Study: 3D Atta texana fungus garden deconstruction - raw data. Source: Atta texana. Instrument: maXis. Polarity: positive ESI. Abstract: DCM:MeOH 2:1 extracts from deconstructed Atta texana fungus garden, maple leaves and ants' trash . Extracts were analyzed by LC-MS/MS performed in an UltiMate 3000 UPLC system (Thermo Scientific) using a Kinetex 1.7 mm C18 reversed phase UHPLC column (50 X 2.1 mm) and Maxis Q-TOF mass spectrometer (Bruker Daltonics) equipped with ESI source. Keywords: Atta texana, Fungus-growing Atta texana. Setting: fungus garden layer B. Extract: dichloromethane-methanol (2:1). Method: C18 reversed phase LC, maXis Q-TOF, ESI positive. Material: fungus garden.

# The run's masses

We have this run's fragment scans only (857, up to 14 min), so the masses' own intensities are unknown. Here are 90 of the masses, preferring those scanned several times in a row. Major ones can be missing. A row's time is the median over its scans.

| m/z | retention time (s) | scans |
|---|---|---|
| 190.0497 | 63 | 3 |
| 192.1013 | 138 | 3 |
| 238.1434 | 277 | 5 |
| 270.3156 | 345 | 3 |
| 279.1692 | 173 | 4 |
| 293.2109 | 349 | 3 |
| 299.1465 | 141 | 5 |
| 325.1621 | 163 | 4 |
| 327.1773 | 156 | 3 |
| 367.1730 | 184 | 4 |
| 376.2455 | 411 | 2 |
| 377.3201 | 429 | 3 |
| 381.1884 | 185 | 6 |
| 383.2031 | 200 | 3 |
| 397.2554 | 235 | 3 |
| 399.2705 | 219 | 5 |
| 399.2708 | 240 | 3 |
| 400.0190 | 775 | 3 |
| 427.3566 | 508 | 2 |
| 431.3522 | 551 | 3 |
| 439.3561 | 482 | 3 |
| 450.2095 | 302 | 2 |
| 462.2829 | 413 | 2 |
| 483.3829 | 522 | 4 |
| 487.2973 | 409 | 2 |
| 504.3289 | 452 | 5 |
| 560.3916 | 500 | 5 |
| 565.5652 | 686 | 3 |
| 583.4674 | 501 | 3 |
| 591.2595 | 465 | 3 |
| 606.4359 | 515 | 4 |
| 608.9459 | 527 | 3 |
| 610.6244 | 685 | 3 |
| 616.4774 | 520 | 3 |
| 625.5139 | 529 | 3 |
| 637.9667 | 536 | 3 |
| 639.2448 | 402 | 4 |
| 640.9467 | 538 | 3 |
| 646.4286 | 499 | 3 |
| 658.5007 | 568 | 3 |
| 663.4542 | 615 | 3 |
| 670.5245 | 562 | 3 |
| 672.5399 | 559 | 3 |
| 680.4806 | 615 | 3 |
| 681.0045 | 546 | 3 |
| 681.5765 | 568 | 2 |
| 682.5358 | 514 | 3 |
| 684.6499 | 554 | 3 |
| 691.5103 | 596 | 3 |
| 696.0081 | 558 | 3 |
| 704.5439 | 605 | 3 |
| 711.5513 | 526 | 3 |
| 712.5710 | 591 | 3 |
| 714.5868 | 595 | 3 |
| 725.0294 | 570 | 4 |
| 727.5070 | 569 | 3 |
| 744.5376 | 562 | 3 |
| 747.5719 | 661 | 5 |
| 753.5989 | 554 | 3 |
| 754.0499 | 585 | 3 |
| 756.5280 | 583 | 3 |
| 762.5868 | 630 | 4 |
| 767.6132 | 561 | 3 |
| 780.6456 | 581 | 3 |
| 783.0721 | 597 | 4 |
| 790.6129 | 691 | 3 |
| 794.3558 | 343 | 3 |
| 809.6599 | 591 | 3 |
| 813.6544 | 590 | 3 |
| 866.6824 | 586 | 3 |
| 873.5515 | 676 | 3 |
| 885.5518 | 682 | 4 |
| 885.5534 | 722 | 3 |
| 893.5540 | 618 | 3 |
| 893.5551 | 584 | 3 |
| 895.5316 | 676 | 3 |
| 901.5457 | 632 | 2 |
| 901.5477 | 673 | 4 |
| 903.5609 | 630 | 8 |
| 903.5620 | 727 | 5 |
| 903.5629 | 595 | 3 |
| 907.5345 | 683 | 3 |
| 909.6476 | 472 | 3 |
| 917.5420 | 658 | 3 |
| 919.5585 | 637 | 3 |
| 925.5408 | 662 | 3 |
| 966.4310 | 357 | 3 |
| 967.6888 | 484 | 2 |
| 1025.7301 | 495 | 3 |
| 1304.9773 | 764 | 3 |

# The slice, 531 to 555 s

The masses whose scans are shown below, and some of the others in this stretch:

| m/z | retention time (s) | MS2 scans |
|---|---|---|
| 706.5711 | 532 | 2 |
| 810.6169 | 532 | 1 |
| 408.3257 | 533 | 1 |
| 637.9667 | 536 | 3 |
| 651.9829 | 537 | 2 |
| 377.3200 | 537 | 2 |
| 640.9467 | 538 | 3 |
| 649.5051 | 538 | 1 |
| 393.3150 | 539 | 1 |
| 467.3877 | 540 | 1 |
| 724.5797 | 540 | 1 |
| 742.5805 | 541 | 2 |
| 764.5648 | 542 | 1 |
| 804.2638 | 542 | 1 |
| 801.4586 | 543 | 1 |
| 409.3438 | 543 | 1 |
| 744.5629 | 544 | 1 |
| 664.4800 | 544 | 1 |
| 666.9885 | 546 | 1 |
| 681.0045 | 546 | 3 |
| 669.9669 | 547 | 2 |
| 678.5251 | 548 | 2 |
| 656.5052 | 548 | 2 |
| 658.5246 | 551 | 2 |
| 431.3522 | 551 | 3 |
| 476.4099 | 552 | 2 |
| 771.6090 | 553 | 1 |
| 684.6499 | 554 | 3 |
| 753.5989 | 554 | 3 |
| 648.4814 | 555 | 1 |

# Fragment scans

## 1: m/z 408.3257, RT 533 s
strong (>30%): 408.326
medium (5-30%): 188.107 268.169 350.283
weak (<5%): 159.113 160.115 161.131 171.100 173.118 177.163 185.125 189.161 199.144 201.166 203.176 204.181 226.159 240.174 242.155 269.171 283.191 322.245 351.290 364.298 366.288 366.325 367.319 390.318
Tentative formulas, best first: C28H42NO+, score 0.89. Assuming C28H42NO+: assigned ions: 364.298 C26H38N+, 350.283 C25H36N+, 268.169 C18H22NO+, 242.155 C16H20NO+, 240.174 C17H22N+, 226.159 C16H20N+, 188.107 C12H14NO+, 177.163 C13H21+.

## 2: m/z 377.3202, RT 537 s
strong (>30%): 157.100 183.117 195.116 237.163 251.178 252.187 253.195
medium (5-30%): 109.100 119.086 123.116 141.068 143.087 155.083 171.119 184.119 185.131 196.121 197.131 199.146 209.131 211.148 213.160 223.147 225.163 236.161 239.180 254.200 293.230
Ion formula probably C28H41+.
Chance of each structure: CC(C)C(C)C=CC(C)C1CC=C2C3=C(CCC21C)C1(C)CCC(O)CC1=CC3 as [M+H-H2O]+ (0.08); CC(C)C(C)C=CC(C)C1CCC2C3=CC=C4C=CCCC4(C)C3=CCC21C as [M+H]+ (0.07); not listed (0.85)
Annotated peaks: m/z 253.195 C19H25+ (loss of C9H16); m/z 252.187 C19H24+•; m/z 251.178 C19H23+ (loss of C9H18); m/z 239.180 C18H23+ (loss of C10H18); m/z 237.163 C18H21+ (loss of C10H20); m/z 225.163 C17H21+ (loss of C11H20); m/z 223.147 C17H19+ (loss of C11H22); m/z 211.148 C16H19+ (loss of C12H22); m/z 183.117 C14H15+ (loss of C14H26); m/z 157.100 C12H13+; m/z 123.116 C9H15+; m/z 119.086 C9H11+; m/z 109.100 C8H13+

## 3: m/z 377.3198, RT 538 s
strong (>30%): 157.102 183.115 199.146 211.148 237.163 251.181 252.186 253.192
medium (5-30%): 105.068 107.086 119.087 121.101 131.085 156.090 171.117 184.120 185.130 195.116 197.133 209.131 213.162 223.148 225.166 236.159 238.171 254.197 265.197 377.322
Ion formula probably C28H41+.
Chance of each structure: CC(C)C(C)C=CC(C)C1CC=C2C3=C(CCC21C)C1(C)CCC(O)CC1=CC3 as [M+H-H2O]+ (0.08); CC(C)C(C)C=CC(C)C1CCC2C3=CC=C4C=CCCC4(C)C3=CCC21C as [M+H]+ (0.07); not listed (0.85)
Annotated peaks: m/z 377.322 C28H41+ (precursor); m/z 252.186 C19H24+•; m/z 238.171 C18H22+•; m/z 237.163 C18H21+ (loss of C10H20); m/z 223.148 C17H19+ (loss of C11H22); m/z 211.148 C16H19+ (loss of C12H22); m/z 209.131 C16H17+ (loss of C12H24); m/z 197.133 C15H17+ (loss of C13H24); m/z 195.116 C15H15+ (loss of C13H26); m/z 171.117 C13H15+; m/z 131.085 C10H11+; m/z 121.101 C9H13+; m/z 107.086 C8H11+

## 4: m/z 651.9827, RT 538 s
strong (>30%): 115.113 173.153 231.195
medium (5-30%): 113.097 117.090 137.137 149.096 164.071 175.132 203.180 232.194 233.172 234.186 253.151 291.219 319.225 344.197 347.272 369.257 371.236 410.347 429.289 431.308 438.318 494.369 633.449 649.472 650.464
Small ions: 149.096 C10H13O+, 113.097 C7H13O+.

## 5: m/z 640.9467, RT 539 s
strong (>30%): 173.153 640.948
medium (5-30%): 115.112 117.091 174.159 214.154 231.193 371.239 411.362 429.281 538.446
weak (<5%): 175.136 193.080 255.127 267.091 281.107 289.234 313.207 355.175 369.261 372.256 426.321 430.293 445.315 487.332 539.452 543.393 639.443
Small ions: 117.091 C6H13O2+, 115.112 C7H15O+.

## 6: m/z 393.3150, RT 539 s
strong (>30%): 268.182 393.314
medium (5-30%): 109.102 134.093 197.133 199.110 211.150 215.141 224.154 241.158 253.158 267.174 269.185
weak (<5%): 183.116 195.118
Tentative formulas, best first: C28H41O+, score 0.72. Assuming C28H41O+: assigned product ions: 267.174 C19H23O+, 253.158 C18H21O+, 241.158 C17H21O+, 195.118 C15H15+, 183.116 C14H15+, 109.102 C8H13+.

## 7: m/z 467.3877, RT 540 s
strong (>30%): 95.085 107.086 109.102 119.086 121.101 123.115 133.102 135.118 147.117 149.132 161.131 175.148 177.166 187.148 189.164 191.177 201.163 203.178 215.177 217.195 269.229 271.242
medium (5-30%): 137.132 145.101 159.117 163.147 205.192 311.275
C32H51O2+; most likely C32H50O2 as [M+H]+. No structure assigned.
Annotated peaks: m/z 271.242 C20H31+ (loss of C12H20O2); m/z 217.195 C16H25+; m/z 201.163 C15H21+; m/z 189.164 C14H21+; m/z 187.148 C14H19+; m/z 175.148 C13H19+; m/z 159.117 C12H15+; m/z 149.132 C11H17+; m/z 147.117 C11H15+; m/z 145.101 C11H13+; m/z 137.132 C10H17+; m/z 135.118 C10H15+; m/z 133.102 C10H13+; m/z 121.101 C9H13+; m/z 119.086 C9H11+; m/z 109.102 C8H13+; m/z 107.086 C8H11+; m/z 95.085 C7H11+

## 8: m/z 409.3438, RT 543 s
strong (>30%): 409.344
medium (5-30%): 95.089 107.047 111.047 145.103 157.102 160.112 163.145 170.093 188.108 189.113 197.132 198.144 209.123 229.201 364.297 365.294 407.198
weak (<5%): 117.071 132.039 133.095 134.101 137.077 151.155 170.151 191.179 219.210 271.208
Ion formula probably C27H46NaO+.

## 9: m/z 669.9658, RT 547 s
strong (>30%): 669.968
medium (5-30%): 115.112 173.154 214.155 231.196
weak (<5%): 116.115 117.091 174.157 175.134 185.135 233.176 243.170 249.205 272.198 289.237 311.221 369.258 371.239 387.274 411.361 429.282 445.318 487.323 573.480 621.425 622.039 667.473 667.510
Small ions: 173.154 C10H21O2+, 117.091 C6H13O2+, 115.112 C7H15O+.

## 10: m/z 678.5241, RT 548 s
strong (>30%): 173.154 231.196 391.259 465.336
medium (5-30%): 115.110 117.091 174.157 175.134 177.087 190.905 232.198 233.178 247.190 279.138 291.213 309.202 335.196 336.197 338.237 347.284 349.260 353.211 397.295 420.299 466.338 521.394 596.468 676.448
Small ions: 173.154 C10H21O2+, 117.091 C6H13O2+.

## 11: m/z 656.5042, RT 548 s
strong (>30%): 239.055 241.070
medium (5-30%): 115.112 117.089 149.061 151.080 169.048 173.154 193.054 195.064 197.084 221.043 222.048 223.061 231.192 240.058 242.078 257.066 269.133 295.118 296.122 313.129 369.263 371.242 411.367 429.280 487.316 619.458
Small ions: 115.112 C7H15O+.

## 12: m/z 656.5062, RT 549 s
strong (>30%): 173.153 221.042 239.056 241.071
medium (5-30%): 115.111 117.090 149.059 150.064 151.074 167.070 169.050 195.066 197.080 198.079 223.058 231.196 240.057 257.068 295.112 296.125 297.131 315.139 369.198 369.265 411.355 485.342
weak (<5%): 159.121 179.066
Ion formula probably C37H70NO8+.
Annotated peaks: m/z 369.265 C21H37O5+; m/z 241.071 C11H13O6+; m/z 239.056 C11H11O6+; m/z 231.196 C13H27O3+; m/z 197.080 C10H13O4+; m/z 173.153 C10H21O2+; m/z 169.050 C8H9O4+; m/z 167.070 C9H11O3+; m/z 149.059 C9H9O2+; m/z 117.090 C6H13O2+; m/z 115.111 C7H15O+

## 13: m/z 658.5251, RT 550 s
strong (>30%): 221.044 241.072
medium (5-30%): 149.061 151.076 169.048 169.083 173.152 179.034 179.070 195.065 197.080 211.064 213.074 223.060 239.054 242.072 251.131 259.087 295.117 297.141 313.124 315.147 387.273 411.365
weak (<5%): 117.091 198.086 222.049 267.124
Ion formula probably C37H72NO8+.
Annotated peaks: m/z 387.273 C21H39O6+; m/z 295.117 C15H19O6+; m/z 239.054 C11H11O6+; m/z 223.060 C11H11O5+; m/z 221.044 C11H9O5+; m/z 197.080 C10H13O4+; m/z 195.065 C10H11O4+; m/z 179.070 C10H11O3+; m/z 179.034 C9H7O4+; m/z 151.076 C9H11O2+; m/z 117.091 C6H13O2+

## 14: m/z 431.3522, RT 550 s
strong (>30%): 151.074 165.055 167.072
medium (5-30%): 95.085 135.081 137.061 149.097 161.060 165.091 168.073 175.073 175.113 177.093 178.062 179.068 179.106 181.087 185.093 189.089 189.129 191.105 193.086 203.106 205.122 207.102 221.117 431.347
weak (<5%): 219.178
Ion formula probably C28H47O3+. Possibly formed in the source.

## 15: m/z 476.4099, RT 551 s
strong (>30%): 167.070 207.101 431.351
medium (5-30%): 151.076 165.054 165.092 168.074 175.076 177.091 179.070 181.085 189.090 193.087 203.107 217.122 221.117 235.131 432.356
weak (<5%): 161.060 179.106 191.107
Ion formula probably C30H54NO3+. A better scan would help confirm this.
Annotated peaks: m/z 431.351 C28H47O3+ (loss of C2H7N); m/z 221.117 C13H17O3+; m/z 217.122 C14H17O2+; m/z 207.101 C12H15O3+; m/z 203.107 C13H15O2+; m/z 193.087 C11H13O3+; m/z 191.107 C12H15O2+; m/z 189.090 C12H13O2+; m/z 181.085 C10H13O3+; m/z 179.106 C11H15O2+; m/z 179.070 C10H11O3+; m/z 177.091 C11H13O2+; m/z 175.076 C11H11O2+; m/z 167.070 C9H11O3+; m/z 165.092 C10H13O2+; m/z 165.054 C9H9O3+; m/z 161.060 C10H9O2+; m/z 151.076 C9H11O2+

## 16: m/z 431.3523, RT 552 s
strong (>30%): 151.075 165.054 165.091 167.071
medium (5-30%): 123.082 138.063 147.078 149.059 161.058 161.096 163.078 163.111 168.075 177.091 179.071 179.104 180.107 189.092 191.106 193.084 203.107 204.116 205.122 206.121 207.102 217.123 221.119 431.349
Ion formula probably C28H47O3+.
Chance of each structure for C28H46O3 [M+H]+: CC1=C(C)C2=C(CCC(C)(CCCC(C)CCCC(C)CCCC(C)C)O2)C(=O)C1=O (0.11); CC(=CCC1=C(O)C(C)=C(C)C(=O)C1=O)CCCC(C)CCCC(C)CCCC(C)C (0.06); Cc1c(O)cc2c(c1C)OC(C)(CCCC(C)CCCC(C)CCCC(C)C)CC2=O (0.05); Cc1c(O)cc2c(c1C=O)OC(C)(CCCC(C)CCCC(C)CCCC(C)C)CC2 (0.03); not listed (0.75)
Annotated peaks: m/z 431.349 C28H47O3+ (precursor); m/z 217.123 C14H17O2+; m/z 207.102 C12H15O3+; m/z 205.122 C13H17O2+; m/z 203.107 C13H15O2+; m/z 191.106 C12H15O2+; m/z 179.071 C10H11O3+; m/z 177.091 C11H13O2+; m/z 165.091 C10H13O2+; m/z 165.054 C9H9O3+; m/z 163.111 C11H15O+; m/z 161.096 C11H13O+; m/z 151.075 C9H11O2+; m/z 149.059 C9H9O2+

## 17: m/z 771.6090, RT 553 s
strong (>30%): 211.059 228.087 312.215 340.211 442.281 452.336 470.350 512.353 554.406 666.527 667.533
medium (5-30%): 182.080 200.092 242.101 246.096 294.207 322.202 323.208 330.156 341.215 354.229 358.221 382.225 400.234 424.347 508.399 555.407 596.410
C43H83N2O9+; most likely C43H79NO9 as [M+NH4]+. No structure assigned.
Annotated peaks: m/z 666.527 C39H72NO7+ (loss of C4H11NO2); m/z 554.406 C31H56NO7+; m/z 508.399 C30H54NO5+; m/z 452.336 C26H46NO5+; m/z 442.281 C23H40NO7+; m/z 424.347 C28H44N2O+•; m/z 400.234 C20H34NO7+; m/z 358.221 C18H32NO6+; m/z 354.229 C22H30N2O2+•; m/z 340.211 C18H30NO5+; m/z 330.156 C15H24NO7+; m/z 323.208 C18H29NO4+•; m/z 322.202 C18H28NO4+; m/z 294.207 C17H28NO3+; m/z 246.096 C10H16NO6+; m/z 242.101 C11H16NO5+; m/z 228.087 C10H14NO5+; m/z 200.092 C9H14NO4+; m/z 182.080 C9H12NO3+

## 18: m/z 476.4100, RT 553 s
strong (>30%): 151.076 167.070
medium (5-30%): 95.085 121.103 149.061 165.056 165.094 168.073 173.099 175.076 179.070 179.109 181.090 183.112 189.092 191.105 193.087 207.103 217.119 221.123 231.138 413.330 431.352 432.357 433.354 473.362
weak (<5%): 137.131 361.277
Ion formula probably C30H54NO3+.
Annotated peaks: m/z 431.352 C28H47O3+ (loss of C2H7N); m/z 231.138 C15H19O2+; m/z 179.070 C10H11O3+; m/z 167.070 C9H11O3+; m/z 151.076 C9H11O2+; m/z 149.061 C9H9O2+; m/z 95.085 C7H11+

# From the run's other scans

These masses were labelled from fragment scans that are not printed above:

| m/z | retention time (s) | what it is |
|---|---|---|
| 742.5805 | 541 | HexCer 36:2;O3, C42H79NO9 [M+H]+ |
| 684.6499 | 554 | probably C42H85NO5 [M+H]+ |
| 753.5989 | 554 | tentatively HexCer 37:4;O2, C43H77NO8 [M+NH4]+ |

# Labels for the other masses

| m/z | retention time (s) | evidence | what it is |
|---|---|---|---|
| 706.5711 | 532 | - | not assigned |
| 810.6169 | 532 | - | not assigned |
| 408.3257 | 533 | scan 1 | not assigned |
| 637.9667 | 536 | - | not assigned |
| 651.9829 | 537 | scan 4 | not assigned |
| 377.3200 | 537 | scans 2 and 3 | tentatively C28H41+ |
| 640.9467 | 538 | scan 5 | not assigned |
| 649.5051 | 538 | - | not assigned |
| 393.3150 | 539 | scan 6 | not assigned |
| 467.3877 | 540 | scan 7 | probably C32H50O2 [M+H]+ |
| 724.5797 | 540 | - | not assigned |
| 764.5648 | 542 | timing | probably [M+Na]+ of the molecule that gives 742.5805 (HexCer 36:2;O3) |
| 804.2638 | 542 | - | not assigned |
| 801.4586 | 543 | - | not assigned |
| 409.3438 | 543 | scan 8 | tentatively C27H46NaO+ |
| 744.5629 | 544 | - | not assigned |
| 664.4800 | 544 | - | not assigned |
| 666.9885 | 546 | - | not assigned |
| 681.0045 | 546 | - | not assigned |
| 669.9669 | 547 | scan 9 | not assigned |
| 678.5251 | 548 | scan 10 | not assigned |
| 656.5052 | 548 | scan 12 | tentatively C37H70NO8+ |
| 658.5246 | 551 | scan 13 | tentatively C37H72NO8+ |
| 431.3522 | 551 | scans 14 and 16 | tentatively C28H47O3+ |
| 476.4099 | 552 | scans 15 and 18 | tentatively C30H54NO3+ |
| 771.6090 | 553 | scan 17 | probably C43H79NO9 [M+NH4]+ |
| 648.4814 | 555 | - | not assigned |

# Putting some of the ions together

- At 541 s, 2 masses probably come from one molecule, HexCer 36:2;O3 (C42H79NO9): 742.5805 [M+H]+ and 764.5648 [M+Na]+.